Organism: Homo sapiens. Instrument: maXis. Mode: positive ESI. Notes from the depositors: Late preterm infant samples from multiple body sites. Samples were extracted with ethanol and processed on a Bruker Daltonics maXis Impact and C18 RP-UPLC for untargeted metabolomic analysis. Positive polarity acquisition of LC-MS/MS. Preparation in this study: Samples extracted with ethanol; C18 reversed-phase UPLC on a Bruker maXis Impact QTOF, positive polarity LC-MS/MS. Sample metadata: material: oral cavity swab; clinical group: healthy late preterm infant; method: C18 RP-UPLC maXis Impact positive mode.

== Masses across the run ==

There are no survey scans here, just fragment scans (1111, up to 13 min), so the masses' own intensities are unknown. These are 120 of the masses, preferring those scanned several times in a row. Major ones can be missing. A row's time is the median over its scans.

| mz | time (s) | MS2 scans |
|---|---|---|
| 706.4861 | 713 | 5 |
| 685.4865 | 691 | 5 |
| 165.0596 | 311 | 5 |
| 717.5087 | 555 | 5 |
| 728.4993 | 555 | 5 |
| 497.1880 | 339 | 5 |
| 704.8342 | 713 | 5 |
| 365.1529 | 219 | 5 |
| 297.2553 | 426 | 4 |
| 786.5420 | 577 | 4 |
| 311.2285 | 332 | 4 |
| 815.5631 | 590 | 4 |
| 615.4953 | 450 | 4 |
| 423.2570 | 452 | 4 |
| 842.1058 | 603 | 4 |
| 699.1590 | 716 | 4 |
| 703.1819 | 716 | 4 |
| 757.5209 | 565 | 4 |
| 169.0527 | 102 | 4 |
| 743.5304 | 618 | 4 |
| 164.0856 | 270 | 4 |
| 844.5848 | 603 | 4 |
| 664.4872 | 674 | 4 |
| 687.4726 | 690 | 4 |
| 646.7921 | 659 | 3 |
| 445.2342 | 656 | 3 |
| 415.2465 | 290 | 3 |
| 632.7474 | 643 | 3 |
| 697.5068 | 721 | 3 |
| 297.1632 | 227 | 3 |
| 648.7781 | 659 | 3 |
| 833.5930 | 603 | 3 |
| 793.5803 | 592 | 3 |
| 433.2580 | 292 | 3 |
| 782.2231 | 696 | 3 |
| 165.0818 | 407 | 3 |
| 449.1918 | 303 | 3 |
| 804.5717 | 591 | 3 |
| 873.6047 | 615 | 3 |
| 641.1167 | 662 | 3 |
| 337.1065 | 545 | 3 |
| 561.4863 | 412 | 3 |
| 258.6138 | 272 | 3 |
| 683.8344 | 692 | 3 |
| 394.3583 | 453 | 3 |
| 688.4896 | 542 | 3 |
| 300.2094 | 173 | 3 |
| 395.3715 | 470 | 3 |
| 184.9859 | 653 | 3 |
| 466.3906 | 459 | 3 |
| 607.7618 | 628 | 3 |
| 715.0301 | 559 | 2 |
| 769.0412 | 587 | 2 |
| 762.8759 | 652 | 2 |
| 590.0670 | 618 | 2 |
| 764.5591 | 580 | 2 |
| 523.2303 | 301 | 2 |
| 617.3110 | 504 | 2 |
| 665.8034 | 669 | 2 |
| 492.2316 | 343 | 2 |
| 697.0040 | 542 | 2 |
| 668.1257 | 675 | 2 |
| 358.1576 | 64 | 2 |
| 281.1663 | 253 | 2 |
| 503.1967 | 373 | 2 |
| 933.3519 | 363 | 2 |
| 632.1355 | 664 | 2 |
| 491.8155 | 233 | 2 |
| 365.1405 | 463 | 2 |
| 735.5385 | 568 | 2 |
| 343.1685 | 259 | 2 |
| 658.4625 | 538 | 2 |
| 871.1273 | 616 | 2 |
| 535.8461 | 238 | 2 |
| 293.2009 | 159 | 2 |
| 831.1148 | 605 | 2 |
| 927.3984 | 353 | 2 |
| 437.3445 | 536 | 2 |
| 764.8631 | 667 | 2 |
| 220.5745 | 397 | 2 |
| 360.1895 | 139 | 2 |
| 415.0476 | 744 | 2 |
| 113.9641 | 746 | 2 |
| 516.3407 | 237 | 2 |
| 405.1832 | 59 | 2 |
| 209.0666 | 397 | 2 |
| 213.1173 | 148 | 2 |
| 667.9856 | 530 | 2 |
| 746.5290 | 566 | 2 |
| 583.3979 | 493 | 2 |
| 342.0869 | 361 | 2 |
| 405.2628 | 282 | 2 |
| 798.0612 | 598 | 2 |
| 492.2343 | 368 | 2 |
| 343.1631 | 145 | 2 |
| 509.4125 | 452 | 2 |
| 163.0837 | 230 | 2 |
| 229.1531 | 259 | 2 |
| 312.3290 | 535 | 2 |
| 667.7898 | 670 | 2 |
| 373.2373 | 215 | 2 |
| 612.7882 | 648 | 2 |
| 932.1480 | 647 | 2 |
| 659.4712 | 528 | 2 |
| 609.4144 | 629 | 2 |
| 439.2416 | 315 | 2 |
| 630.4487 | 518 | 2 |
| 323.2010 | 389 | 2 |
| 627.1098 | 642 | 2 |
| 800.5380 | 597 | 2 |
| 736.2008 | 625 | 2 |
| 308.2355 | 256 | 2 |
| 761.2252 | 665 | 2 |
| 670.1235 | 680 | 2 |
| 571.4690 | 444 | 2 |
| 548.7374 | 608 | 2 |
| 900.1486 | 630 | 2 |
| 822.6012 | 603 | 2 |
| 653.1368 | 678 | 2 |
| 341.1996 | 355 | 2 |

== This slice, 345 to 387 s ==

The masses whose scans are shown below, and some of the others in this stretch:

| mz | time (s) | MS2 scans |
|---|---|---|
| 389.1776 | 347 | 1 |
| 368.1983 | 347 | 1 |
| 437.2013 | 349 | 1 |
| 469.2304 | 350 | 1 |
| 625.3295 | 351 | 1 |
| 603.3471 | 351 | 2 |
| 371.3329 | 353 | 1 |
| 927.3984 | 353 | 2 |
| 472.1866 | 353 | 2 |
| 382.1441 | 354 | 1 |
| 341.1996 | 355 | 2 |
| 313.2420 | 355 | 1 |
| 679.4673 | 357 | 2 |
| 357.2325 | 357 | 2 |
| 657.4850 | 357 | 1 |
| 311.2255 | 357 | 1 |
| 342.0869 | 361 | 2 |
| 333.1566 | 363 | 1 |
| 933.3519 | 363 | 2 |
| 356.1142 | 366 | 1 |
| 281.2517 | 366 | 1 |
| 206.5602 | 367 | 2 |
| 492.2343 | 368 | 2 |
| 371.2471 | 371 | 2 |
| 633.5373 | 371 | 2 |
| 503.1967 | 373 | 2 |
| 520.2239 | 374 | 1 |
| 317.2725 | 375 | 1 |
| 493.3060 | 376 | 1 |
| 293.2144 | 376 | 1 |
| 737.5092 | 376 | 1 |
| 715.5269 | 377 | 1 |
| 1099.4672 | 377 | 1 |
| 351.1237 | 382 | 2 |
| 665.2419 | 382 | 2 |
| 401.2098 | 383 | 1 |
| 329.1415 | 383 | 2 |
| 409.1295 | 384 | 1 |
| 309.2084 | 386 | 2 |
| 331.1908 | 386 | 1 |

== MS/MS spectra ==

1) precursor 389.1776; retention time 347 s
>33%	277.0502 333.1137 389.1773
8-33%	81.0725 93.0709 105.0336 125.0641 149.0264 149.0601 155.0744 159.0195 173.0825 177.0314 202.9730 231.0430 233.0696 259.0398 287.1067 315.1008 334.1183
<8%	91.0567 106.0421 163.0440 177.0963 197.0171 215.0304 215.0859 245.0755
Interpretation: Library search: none. No formula scored well. Mass differences fit C4H8 to 333.1137. Small ions: 93.0709 C7H9+.

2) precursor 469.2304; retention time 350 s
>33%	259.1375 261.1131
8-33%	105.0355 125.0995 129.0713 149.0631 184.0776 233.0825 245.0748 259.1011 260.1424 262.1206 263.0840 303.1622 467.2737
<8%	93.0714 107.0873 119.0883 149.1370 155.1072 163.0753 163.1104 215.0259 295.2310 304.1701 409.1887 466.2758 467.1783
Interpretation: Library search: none. No formula scored well. Small ions: 107.0873 C8H11+, 93.0714 C7H9+.

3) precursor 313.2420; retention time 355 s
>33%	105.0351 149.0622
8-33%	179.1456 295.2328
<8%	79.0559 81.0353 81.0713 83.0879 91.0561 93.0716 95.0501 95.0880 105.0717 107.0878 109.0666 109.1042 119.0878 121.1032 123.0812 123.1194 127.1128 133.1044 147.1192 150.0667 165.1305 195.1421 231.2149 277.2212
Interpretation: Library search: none. No formula scored well. Mass differences fit H2O to 295.2328. Small ions: 121.1032 C9H13+, 81.0713 C6H9+.

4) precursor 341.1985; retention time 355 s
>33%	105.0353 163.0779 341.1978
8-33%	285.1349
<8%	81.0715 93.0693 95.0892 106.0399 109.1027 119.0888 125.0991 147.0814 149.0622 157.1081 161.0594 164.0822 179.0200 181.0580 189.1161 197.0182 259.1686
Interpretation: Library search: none. No formula scored well. Mass differences fit C4H8 to 285.1349. Small ions: 81.0715 C6H9+.

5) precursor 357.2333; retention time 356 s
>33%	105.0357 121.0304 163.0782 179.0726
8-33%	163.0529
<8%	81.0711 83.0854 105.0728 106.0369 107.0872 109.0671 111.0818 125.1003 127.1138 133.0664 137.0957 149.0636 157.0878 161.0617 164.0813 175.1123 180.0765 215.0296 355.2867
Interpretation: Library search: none. No formula scored well. Small ions: 127.1138 C8H15O+, 83.0854 C6H11+, 81.0711 C6H9+.

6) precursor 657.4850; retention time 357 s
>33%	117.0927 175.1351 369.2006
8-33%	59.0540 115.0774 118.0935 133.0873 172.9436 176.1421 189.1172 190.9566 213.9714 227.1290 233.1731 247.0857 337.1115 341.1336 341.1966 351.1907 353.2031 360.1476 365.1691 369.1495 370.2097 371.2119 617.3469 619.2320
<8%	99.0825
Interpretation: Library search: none. No formula scored well. Small ions: 115.0774 C6H11O2+, 99.0825 C6H11O+.

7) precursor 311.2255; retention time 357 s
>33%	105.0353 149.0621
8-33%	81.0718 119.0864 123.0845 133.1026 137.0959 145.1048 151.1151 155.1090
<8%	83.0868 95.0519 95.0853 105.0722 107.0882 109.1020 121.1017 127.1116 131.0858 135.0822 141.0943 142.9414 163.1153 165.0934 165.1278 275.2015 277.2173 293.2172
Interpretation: Composition C18H31O4+; not identified further. A better scan would help confirm this. Much of the strong signal is not assigned to this ion.

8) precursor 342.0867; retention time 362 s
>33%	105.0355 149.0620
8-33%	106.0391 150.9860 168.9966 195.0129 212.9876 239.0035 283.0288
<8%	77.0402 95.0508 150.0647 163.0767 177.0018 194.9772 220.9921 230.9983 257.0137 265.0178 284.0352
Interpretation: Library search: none. No formula scored well.

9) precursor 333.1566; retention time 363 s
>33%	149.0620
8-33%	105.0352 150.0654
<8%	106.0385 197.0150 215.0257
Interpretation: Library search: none. Ranked ion formulas (unconfirmed): C14H26N2O5P+ 0.11.

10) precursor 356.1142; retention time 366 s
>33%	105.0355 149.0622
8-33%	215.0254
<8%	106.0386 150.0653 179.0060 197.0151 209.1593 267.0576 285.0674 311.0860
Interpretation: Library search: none. Ranked ion formulas (unconfirmed): C18H19N3O3P+ 0.12.

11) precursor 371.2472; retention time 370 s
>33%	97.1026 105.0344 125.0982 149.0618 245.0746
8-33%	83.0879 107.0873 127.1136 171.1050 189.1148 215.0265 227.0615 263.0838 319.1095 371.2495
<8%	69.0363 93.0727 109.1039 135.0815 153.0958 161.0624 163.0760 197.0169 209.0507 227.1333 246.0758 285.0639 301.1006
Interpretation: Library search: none. No formula scored well. Small ions: 127.1136 C8H15O+, 125.0982 C8H13O+, 107.0873 C8H11+, 97.1026 C7H13+.

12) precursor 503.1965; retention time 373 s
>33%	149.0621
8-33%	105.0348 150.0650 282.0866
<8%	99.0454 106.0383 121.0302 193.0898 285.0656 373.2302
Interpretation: Ion formula probably C26H31O10+. A better scan would help confirm this. Much of the strong signal is not assigned to this ion.

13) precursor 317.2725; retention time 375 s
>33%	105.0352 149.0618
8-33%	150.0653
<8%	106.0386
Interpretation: Composition C18H37O4+; not identified further. A better scan would help confirm this. Much of the strong signal is not assigned to this ion.

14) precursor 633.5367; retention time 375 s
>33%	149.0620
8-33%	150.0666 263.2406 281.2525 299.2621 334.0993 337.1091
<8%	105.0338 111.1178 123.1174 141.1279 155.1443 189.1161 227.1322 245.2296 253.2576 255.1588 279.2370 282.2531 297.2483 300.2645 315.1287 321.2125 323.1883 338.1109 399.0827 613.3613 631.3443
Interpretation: Ion formula probably C36H73O8+. Much of the strong signal is not assigned to this ion.

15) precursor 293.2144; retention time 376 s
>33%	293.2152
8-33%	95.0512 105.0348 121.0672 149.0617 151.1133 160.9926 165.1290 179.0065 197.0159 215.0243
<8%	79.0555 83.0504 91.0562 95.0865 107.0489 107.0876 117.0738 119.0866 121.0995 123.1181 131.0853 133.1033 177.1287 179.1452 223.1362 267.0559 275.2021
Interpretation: Composition C18H29O3+; not identified further. A better scan would help confirm this.
Possible structures for C18H28O3 [M+H]+ (probability): 5% FA 18:4+1O, CCC=CCC1C(=O)C=CC1CCCCCCCC(=O)O; 4% 8-[5-[(E)-hex-1-enyl]furan-2-yl]octanoic acid, CCCCC=Cc1ccc(CCCCCCCC(=O)O)o1; 91% none of these

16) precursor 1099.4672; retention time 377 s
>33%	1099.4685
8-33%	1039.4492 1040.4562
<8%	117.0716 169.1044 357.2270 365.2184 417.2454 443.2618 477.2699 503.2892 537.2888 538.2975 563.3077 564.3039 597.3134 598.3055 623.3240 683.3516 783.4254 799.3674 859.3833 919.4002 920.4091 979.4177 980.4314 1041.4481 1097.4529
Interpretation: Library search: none. No formula scored well. Mass differences fit C2H4O2 to 1039.4492, C6H12O6 to 919.4002.

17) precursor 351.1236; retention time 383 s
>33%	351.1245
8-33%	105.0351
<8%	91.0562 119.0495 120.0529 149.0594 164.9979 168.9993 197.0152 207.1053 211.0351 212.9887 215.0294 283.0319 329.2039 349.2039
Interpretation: Composition C21H19O5+; not identified further. A better scan would help confirm this.

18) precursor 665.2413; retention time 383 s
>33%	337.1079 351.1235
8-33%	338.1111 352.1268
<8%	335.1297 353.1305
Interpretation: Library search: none. Ranked ion formulas (unconfirmed): C27H41N2O17+ 0.11.

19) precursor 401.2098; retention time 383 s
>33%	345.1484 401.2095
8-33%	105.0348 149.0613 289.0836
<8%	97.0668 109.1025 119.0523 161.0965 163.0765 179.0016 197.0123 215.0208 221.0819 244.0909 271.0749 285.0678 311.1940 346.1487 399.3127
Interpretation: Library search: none. No formula scored well. Mass differences fit C4H8 to 345.1484. Small ions: 109.1025 C8H13+, 97.0668 C6H9O+.

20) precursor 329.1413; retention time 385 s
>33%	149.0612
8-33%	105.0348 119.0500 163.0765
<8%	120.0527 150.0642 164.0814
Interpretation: Tentatively 2-(2-benzoyloxyethoxy)ethyl 4-methylbenzoate, Cc1ccc(C(=O)OCCOCCOC(=O)c2ccccc2)cc1 (C19H20O5, [M+H]+). Class: Benzene and substituted derivatives.
Possible structures for C19H20O5 [M+H]+ (probability): 61% 2-(2-benzoyloxyethoxy)ethyl 4-methylbenzoate, Cc1ccc(C(=O)OCCOCCOC(=O)c2ccccc2)cc1; 39% none of these

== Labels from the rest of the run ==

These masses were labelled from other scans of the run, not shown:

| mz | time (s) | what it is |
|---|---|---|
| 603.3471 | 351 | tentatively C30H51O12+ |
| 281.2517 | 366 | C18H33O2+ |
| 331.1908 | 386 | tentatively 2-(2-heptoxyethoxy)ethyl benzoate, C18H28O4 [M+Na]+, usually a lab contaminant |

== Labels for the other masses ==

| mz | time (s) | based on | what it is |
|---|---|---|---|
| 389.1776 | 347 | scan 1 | not assigned |
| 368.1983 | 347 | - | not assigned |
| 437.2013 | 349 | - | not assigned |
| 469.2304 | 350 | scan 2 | not assigned |
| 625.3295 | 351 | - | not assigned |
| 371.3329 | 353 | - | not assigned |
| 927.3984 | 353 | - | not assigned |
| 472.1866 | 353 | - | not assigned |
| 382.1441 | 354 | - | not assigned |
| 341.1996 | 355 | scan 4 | not assigned |
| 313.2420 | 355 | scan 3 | not assigned |
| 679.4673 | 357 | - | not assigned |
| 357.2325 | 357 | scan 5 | not assigned |
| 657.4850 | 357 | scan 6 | not assigned |
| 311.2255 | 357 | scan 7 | probably C18H31O4+ (the spectrum may be mixed) |
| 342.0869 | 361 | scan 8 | not assigned |
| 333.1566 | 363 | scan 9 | not assigned |
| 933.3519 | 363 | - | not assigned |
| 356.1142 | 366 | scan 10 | not assigned |
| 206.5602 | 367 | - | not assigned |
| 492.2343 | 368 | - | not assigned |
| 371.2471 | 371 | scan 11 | not assigned |
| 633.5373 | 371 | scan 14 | tentatively C36H73O8+ (the spectrum may be mixed) |
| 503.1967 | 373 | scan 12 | tentatively C26H31O10+ (the spectrum may be mixed) |
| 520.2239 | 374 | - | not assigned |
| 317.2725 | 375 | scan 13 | probably C18H37O4+ (the spectrum may be mixed) |
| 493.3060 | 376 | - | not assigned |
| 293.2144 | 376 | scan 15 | probably C18H29O3+ |
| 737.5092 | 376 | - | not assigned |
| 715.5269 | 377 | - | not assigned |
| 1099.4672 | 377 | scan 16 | not assigned |
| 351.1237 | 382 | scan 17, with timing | probably C21H19O5+, though it may just be [M+Na]+ of the molecule that gives 329.1415 (tentatively 2-(2-benzoyloxyethoxy)ethyl 4-methylbenzoate), usually a lab contaminant |
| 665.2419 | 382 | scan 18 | not assigned |
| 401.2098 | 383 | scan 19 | not assigned |
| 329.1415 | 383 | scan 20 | tentatively 2-(2-benzoyloxyethoxy)ethyl 4-methylbenzoate, C19H20O5 [M+H]+, usually a lab contaminant |
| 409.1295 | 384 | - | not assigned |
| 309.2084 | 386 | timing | probably [M+H]+ of the molecule that gives 331.1908 (tentatively 2-(2-heptoxyethoxy)ethyl benzoate), usually a lab contaminant |

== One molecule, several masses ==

- At 386 s, 2 masses probably come from one molecule, tentatively 2-(2-heptoxyethoxy)ethyl benzoate (C18H28O4), usually a lab contaminant: 331.1908 [M+Na]+ and 309.2084 [M+H]+.